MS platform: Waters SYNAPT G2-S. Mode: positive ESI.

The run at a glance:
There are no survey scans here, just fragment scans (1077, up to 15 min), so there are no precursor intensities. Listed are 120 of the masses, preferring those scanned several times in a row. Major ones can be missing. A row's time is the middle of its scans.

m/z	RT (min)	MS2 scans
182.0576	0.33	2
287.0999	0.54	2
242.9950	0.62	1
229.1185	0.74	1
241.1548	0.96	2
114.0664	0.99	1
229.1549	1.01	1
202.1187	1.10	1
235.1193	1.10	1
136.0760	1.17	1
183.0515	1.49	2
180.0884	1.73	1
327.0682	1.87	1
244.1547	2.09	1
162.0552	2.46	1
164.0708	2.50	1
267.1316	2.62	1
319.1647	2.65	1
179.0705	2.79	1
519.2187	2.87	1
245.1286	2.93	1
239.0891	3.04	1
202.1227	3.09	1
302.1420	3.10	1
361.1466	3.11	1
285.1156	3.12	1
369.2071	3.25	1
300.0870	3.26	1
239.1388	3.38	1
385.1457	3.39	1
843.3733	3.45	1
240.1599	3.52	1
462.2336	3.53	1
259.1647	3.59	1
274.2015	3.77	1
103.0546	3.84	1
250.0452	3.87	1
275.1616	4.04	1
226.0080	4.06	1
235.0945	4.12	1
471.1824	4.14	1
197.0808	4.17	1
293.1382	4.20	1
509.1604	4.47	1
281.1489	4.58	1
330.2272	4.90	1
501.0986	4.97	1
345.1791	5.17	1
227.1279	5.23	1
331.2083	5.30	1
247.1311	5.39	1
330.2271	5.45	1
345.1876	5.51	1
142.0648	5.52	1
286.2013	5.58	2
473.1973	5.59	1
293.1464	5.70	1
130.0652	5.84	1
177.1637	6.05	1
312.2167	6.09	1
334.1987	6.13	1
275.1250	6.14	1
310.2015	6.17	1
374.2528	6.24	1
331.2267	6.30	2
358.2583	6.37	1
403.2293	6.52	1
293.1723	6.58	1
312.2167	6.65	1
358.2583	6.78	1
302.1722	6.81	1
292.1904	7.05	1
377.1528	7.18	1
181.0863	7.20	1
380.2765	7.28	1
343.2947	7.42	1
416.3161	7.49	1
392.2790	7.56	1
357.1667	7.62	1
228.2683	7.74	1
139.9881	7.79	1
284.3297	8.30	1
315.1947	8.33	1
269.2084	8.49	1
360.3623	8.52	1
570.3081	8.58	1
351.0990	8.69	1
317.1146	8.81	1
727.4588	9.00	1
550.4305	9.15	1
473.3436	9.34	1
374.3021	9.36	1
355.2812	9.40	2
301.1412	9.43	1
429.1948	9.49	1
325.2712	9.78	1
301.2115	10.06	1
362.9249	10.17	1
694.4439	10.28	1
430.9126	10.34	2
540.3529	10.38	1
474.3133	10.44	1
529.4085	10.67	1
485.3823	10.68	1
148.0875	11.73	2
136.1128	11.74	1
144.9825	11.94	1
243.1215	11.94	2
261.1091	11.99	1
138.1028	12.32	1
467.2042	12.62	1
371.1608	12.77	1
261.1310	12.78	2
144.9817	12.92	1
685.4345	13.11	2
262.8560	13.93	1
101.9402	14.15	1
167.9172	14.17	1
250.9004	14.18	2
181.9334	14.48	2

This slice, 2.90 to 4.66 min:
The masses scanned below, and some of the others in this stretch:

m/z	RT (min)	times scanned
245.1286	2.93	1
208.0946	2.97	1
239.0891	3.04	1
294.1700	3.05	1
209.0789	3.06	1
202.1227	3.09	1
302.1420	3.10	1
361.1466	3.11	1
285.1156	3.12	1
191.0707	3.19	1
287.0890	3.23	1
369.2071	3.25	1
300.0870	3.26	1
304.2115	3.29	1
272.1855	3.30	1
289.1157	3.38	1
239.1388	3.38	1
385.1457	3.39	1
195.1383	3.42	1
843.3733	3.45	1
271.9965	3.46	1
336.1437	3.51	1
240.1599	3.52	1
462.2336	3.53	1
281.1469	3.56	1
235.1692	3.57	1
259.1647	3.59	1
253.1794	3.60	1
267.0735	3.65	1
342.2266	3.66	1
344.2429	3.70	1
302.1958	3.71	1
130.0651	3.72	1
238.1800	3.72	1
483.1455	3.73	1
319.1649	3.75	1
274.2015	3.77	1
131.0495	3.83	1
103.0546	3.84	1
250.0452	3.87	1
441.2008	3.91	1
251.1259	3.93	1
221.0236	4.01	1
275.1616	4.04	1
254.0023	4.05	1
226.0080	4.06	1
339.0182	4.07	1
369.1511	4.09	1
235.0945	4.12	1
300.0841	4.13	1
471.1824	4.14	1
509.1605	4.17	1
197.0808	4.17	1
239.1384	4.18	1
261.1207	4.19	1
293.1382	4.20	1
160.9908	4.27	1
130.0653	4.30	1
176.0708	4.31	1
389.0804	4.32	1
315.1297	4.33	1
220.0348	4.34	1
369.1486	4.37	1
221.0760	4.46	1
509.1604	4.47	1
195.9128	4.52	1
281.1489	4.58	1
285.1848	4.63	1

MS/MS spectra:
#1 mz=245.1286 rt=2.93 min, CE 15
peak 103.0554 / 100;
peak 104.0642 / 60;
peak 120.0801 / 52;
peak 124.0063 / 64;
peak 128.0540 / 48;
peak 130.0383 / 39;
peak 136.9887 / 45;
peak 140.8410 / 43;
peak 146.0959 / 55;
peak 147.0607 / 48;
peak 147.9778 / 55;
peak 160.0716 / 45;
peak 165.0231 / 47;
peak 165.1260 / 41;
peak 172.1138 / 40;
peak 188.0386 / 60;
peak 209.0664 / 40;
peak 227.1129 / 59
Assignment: Ion formula probably C14H17N2O2+. Much of the strong signal is not assigned to this ion.

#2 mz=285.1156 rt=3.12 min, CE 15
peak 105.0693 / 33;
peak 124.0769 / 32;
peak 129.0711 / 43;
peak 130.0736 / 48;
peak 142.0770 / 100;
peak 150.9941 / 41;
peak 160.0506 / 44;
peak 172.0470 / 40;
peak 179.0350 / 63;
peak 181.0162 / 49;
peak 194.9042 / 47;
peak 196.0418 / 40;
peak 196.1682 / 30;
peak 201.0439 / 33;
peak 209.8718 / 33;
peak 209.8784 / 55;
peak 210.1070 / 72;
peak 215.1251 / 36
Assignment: Low-mass fragments fit 129.0711 C10H9+. The spectrum may be mixed.

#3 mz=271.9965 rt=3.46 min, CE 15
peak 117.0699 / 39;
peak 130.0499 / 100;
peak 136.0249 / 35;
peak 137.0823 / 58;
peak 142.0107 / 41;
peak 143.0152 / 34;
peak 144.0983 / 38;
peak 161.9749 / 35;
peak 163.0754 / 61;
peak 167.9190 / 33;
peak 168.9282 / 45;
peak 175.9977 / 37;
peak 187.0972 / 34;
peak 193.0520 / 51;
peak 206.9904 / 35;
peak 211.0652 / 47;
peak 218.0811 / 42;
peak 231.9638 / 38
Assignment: Not annotated.

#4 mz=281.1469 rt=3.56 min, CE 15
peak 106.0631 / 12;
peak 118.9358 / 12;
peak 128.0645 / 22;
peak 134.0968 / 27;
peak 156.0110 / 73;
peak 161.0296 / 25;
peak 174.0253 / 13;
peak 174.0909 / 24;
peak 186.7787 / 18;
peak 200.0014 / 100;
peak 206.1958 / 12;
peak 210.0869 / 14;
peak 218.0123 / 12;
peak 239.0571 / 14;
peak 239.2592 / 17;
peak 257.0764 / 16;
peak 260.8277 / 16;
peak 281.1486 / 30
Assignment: Ion formula probably C12H22N2NaO4+. This ion alone may not settle the call. Much of the strong signal is not assigned to this ion.

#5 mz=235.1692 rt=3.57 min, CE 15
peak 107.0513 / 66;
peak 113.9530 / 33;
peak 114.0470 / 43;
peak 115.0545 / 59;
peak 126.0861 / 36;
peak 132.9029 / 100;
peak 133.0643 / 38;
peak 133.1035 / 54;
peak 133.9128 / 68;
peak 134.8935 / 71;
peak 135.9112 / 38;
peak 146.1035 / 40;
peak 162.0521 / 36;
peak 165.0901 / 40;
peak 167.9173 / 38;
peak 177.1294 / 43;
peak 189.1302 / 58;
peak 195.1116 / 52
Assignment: Composition C15H23O2+; not identified further. A better scan would help confirm this. Much of the strong signal is not assigned to this ion.

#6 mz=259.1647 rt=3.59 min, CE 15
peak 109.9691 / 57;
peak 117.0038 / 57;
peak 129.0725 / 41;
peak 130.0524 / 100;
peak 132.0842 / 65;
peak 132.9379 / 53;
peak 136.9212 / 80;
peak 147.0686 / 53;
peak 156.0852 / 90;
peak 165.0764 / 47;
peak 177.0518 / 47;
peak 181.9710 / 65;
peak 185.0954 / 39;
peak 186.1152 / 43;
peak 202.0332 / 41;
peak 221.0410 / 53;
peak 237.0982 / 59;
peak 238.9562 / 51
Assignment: Ion formula probably C12H23N2O4+. A better scan would help confirm this. Much of the strong signal is not assigned to this ion.

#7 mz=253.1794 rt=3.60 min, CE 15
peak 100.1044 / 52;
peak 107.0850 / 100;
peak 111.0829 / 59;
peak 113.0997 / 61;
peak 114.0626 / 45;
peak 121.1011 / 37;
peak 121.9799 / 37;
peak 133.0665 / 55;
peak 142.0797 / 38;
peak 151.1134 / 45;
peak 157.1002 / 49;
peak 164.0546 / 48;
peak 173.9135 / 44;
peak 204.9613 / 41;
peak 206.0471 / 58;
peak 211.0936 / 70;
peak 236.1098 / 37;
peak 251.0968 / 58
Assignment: Ion formula probably C15H25O3+. Much of the strong signal is not assigned to this ion.

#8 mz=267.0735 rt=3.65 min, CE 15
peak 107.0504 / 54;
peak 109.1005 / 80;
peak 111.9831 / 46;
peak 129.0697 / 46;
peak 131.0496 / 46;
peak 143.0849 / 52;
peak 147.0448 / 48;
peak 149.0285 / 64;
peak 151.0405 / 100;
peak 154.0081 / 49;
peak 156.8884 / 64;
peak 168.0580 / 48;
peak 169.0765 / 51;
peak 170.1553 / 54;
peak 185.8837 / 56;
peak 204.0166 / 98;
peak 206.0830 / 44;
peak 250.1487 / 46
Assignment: Ion formula probably C13H12N2NaO3+. A better scan would help confirm this.

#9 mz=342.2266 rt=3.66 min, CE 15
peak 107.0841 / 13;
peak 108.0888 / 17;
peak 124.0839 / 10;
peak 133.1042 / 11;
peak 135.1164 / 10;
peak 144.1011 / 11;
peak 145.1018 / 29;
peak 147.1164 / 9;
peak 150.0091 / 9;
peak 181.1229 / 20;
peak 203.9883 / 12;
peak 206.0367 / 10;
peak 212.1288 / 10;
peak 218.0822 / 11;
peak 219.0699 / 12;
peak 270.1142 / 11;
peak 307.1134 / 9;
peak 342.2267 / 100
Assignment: Ion formula probably C18H32NO5+. A better scan would help confirm this.

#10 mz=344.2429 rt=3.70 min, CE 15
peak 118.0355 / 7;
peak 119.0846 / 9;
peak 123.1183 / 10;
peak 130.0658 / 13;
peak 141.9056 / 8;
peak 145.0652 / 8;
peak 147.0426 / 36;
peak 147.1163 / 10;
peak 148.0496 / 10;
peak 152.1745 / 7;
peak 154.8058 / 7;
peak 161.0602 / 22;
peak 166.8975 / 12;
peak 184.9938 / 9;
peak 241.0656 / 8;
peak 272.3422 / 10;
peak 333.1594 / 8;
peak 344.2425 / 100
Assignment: Low-mass fragments fit 130.0658 C9H8N+, 123.1183 C9H15+. Often a marker: 130.0658 (indole methylene); isomers are possible.

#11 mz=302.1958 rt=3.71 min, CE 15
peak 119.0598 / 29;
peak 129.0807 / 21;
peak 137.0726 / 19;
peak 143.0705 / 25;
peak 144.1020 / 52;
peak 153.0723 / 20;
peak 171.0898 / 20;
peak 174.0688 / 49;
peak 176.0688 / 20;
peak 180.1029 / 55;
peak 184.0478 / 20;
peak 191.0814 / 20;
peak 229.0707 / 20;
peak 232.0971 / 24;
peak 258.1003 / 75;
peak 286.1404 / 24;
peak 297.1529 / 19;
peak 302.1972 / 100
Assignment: Ion formula probably C15H28NO5+. This ion alone may not settle the call. Much of the strong signal is not assigned to this ion.

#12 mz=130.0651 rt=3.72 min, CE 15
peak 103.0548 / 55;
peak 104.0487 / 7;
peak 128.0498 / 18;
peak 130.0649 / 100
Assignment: C9H8N+; most likely C9H7N as [M+H]+. No structure assigned.
Assigned peaks:
103.0548 C8H7+ loss of HCN
104.0487 C7H6N+ loss of C2H2
130.0649 C9H8N+ (precursor)
Candidates for C9H7N [M+H]+, with the chance of each:
C1=CCc2ncccc2C=1: 0.28
Quinoline, c1ccc2ncccc2c1: 0.15
Isoquinoline, c1ccc2cnccc2c1: 0.13
Cinnamonitrile, N#CC=Cc1ccccc1: 0.04
none of these: 0.40

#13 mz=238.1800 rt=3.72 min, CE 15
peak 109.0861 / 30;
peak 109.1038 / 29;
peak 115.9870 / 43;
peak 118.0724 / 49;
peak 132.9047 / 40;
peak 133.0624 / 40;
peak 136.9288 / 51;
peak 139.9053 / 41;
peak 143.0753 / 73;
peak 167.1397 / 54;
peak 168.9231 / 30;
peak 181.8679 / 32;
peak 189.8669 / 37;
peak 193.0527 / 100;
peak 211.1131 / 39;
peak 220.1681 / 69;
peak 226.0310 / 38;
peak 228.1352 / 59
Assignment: Ion formula probably C14H24NO2+. Much of the strong signal is not assigned to this ion.

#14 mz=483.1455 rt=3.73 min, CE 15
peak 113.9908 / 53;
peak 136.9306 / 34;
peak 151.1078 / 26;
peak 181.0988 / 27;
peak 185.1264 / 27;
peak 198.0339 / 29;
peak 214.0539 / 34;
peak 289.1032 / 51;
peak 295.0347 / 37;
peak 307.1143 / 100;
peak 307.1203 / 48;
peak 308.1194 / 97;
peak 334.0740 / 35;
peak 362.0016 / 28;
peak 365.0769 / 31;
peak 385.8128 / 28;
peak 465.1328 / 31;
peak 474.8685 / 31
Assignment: Ion formula probably C20H28NaO12+. A better scan would help confirm this. Much of the strong signal is not assigned to this ion.

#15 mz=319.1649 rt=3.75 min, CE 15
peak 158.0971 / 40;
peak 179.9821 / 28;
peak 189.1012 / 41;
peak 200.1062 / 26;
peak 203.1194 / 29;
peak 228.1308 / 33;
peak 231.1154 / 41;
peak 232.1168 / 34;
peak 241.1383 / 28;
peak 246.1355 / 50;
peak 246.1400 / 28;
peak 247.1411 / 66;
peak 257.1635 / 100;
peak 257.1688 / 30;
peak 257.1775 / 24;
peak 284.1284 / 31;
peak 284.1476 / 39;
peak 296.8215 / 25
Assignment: Ion formula probably C17H23N2O4+. A better scan would help confirm this. Much of the strong signal is not assigned to this ion.

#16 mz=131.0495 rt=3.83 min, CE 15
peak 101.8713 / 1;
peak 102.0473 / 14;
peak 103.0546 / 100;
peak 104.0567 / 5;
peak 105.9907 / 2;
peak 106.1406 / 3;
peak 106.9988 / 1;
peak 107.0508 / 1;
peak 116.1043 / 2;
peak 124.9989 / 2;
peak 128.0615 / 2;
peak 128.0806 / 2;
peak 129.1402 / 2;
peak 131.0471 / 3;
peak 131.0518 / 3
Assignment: Composition C9H7O+; not identified further. A better scan would help confirm this.
Assigned peaks:
103.0546 C8H7+ loss of CO

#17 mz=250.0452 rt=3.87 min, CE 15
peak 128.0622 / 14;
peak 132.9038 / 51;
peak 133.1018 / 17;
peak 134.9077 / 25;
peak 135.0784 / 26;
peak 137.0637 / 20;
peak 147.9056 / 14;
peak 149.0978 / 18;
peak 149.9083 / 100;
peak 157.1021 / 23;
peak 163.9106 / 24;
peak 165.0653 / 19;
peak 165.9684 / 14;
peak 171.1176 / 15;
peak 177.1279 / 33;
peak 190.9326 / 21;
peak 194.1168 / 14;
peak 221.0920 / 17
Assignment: Unassigned.

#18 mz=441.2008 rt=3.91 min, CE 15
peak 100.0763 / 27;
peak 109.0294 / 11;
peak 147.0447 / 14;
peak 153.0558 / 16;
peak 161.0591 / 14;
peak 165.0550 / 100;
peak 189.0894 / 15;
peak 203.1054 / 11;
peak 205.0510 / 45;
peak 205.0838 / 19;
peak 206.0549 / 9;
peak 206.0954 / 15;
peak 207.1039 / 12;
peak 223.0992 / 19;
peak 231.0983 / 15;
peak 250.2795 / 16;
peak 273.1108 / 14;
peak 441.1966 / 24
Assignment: Low-mass fragments fit 109.0294 C6H5O2+. Candidate ion formulas, none certain: C24H29N2O6+ 0.19.

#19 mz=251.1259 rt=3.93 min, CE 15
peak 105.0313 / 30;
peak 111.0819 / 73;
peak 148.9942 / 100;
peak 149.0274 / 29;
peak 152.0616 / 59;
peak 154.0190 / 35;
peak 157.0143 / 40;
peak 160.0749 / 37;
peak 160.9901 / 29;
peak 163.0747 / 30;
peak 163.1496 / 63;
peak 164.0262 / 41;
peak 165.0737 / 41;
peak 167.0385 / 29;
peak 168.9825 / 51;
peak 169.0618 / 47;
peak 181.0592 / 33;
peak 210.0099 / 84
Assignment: Ion formula probably C14H19O4+. May be an in-source fragment. Much of the strong signal is not assigned to this ion.

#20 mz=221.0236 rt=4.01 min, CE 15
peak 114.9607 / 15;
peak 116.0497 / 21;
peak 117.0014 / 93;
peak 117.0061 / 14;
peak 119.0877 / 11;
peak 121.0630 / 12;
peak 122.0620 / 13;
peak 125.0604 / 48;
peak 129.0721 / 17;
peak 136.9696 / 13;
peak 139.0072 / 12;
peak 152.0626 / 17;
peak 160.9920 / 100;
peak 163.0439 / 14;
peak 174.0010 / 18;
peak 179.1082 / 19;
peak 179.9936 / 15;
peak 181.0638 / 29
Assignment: Low-mass fragments fit 116.0497 C8H6N+.

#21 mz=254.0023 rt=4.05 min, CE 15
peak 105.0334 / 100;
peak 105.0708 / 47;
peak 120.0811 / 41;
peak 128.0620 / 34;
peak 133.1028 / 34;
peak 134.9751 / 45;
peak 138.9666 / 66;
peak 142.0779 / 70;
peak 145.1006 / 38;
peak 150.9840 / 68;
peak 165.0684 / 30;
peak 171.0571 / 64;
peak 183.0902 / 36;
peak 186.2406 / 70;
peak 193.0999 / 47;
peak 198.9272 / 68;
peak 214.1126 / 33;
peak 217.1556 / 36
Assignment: No confident match or formula.

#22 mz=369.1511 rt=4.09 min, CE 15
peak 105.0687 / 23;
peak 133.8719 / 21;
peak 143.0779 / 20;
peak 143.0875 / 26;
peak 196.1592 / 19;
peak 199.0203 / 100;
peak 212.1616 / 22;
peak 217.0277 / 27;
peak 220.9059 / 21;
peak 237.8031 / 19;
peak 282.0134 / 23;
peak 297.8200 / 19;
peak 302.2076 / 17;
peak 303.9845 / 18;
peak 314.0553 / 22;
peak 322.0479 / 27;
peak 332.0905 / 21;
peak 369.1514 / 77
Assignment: Ion formula probably C16H26NaO8+. A better scan would help confirm this. Much of the strong signal is not assigned to this ion.

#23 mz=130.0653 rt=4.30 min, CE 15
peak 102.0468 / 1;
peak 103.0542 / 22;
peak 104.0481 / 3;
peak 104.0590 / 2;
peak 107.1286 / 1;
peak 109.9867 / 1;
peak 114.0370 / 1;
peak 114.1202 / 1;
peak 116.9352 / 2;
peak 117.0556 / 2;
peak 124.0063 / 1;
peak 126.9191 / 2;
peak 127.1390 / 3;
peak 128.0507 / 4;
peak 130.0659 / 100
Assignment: Composition C9H8N+; not identified further.
Assigned peaks:
103.0542 C8H7+ loss of HCN
130.0659 C9H8N+ (precursor)

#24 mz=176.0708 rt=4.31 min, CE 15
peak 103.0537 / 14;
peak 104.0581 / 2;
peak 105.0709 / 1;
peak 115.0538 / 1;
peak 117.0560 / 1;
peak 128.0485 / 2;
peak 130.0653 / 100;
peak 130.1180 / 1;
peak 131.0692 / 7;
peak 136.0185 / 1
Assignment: C10H10NO2+; most likely C10H9NO2 as [M+H]+. No structure assigned.
Assigned peaks:
103.0537 C8H7+ loss of C2H3NO2
130.0653 C9H8N+ loss of CH2O2
Candidates for C10H9NO2 [M+H]+, with the chance of each:
Indole-3-acetic acid, O=C(O)Cc1c[nH]c2ccccc12: 0.38
none of these: 0.62

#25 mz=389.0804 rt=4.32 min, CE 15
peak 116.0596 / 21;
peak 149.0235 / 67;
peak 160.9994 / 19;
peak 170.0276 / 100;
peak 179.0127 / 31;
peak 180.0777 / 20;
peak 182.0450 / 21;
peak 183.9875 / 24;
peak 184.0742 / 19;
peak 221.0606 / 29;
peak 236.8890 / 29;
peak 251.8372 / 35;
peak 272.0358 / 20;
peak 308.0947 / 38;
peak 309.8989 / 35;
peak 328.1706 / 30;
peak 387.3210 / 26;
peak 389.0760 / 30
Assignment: Candidate ion formulas, none certain: C18H17N2O6S+ 0.18.

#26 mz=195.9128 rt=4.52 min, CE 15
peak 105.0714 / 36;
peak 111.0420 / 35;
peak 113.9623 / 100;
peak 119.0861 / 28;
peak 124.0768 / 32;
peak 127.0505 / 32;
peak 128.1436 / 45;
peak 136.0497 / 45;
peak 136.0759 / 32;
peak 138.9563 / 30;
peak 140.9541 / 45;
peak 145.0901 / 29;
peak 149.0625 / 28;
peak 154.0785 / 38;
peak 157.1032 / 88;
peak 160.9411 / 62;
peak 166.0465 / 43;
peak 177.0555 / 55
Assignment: Unknown.

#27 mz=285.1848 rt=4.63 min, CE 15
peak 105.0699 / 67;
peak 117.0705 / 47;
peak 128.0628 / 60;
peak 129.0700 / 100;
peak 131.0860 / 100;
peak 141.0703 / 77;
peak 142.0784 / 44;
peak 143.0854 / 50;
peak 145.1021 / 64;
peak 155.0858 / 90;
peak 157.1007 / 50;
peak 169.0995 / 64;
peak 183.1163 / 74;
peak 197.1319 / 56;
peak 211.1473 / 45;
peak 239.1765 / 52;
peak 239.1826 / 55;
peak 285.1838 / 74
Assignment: Composition C19H25O2+; not identified further.
Assigned peaks:
105.0699 C8H9+
117.0705 C9H9+
129.0700 C10H9+
131.0860 C10H11+
141.0703 C11H9+
143.0854 C11H11+
145.1021 C11H13+
155.0858 C12H11+
157.1007 C12H13+
183.1163 C14H15+
197.1319 C15H17+ loss of C4H8O2
211.1473 C16H19+ loss of C3H6O2
285.1838 C19H25O2+ (precursor)

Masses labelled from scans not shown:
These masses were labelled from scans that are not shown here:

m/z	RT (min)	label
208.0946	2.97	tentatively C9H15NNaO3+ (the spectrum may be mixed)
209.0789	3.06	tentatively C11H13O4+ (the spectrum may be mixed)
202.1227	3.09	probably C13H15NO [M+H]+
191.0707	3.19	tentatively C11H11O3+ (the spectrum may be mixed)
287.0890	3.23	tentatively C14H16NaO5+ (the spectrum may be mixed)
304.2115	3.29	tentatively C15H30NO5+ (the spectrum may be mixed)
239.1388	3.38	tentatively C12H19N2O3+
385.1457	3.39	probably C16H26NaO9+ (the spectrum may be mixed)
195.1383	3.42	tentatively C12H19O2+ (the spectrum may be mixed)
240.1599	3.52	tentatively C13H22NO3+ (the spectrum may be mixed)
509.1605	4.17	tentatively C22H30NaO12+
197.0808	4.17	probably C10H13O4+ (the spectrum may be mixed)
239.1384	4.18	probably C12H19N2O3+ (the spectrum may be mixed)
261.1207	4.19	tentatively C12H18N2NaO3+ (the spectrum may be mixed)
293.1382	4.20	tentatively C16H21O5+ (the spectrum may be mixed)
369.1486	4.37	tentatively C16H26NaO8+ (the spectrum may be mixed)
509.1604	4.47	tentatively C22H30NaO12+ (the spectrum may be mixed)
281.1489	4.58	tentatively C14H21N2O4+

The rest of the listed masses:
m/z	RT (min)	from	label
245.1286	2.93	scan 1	tentatively C14H17N2O2+ (the spectrum may be mixed)
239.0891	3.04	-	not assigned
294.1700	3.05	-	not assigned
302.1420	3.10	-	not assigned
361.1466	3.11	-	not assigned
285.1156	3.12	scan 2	not assigned
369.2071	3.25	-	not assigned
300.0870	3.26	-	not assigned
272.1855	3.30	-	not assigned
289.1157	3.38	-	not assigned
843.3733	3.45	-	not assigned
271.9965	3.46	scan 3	not assigned
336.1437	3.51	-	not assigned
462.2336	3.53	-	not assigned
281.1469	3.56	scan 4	tentatively C12H22N2NaO4+ (the spectrum may be mixed)
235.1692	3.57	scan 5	probably C15H23O2+ (the spectrum may be mixed)
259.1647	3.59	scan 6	tentatively C12H23N2O4+ (the spectrum may be mixed)
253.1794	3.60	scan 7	tentatively C15H25O3+ (the spectrum may be mixed)
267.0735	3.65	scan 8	tentatively C13H12N2NaO3+
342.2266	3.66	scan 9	tentatively C18H32NO5+
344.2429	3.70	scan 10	not assigned
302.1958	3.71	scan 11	tentatively C15H28NO5+ (the spectrum may be mixed)
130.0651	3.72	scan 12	probably C9H7N [M+H]+
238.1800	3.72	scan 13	tentatively C14H24NO2+ (the spectrum may be mixed)
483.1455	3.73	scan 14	tentatively C20H28NaO12+ (the spectrum may be mixed)
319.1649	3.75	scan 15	tentatively C17H23N2O4+ (the spectrum may be mixed)
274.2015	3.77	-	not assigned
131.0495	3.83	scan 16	probably C9H7O+
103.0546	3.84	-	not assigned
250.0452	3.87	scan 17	not assigned
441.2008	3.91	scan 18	not assigned
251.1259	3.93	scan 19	tentatively C14H19O4+ (the spectrum may be mixed)
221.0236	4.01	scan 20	not assigned
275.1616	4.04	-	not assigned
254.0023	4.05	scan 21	not assigned
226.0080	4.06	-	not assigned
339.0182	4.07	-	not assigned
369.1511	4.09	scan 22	tentatively C16H26NaO8+ (the spectrum may be mixed)
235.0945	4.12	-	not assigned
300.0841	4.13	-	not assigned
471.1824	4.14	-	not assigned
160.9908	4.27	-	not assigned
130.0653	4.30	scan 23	C9H8N+
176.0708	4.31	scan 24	probably C10H9NO2 [M+H]+
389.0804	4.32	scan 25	not assigned
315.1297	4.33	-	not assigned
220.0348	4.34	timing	probably [M+2Na-H]+ of the molecule that gives 176.0708 (C10H9NO2)
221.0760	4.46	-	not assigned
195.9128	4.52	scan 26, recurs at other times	not assigned (perhaps background, or a peak's tail)
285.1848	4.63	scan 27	C19H25O2+

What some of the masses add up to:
- At 4.31 min, 2 masses probably come from one molecule, C10H9NO2: 176.0708 [M+H]+ and 220.0348 [M+2Na-H]+.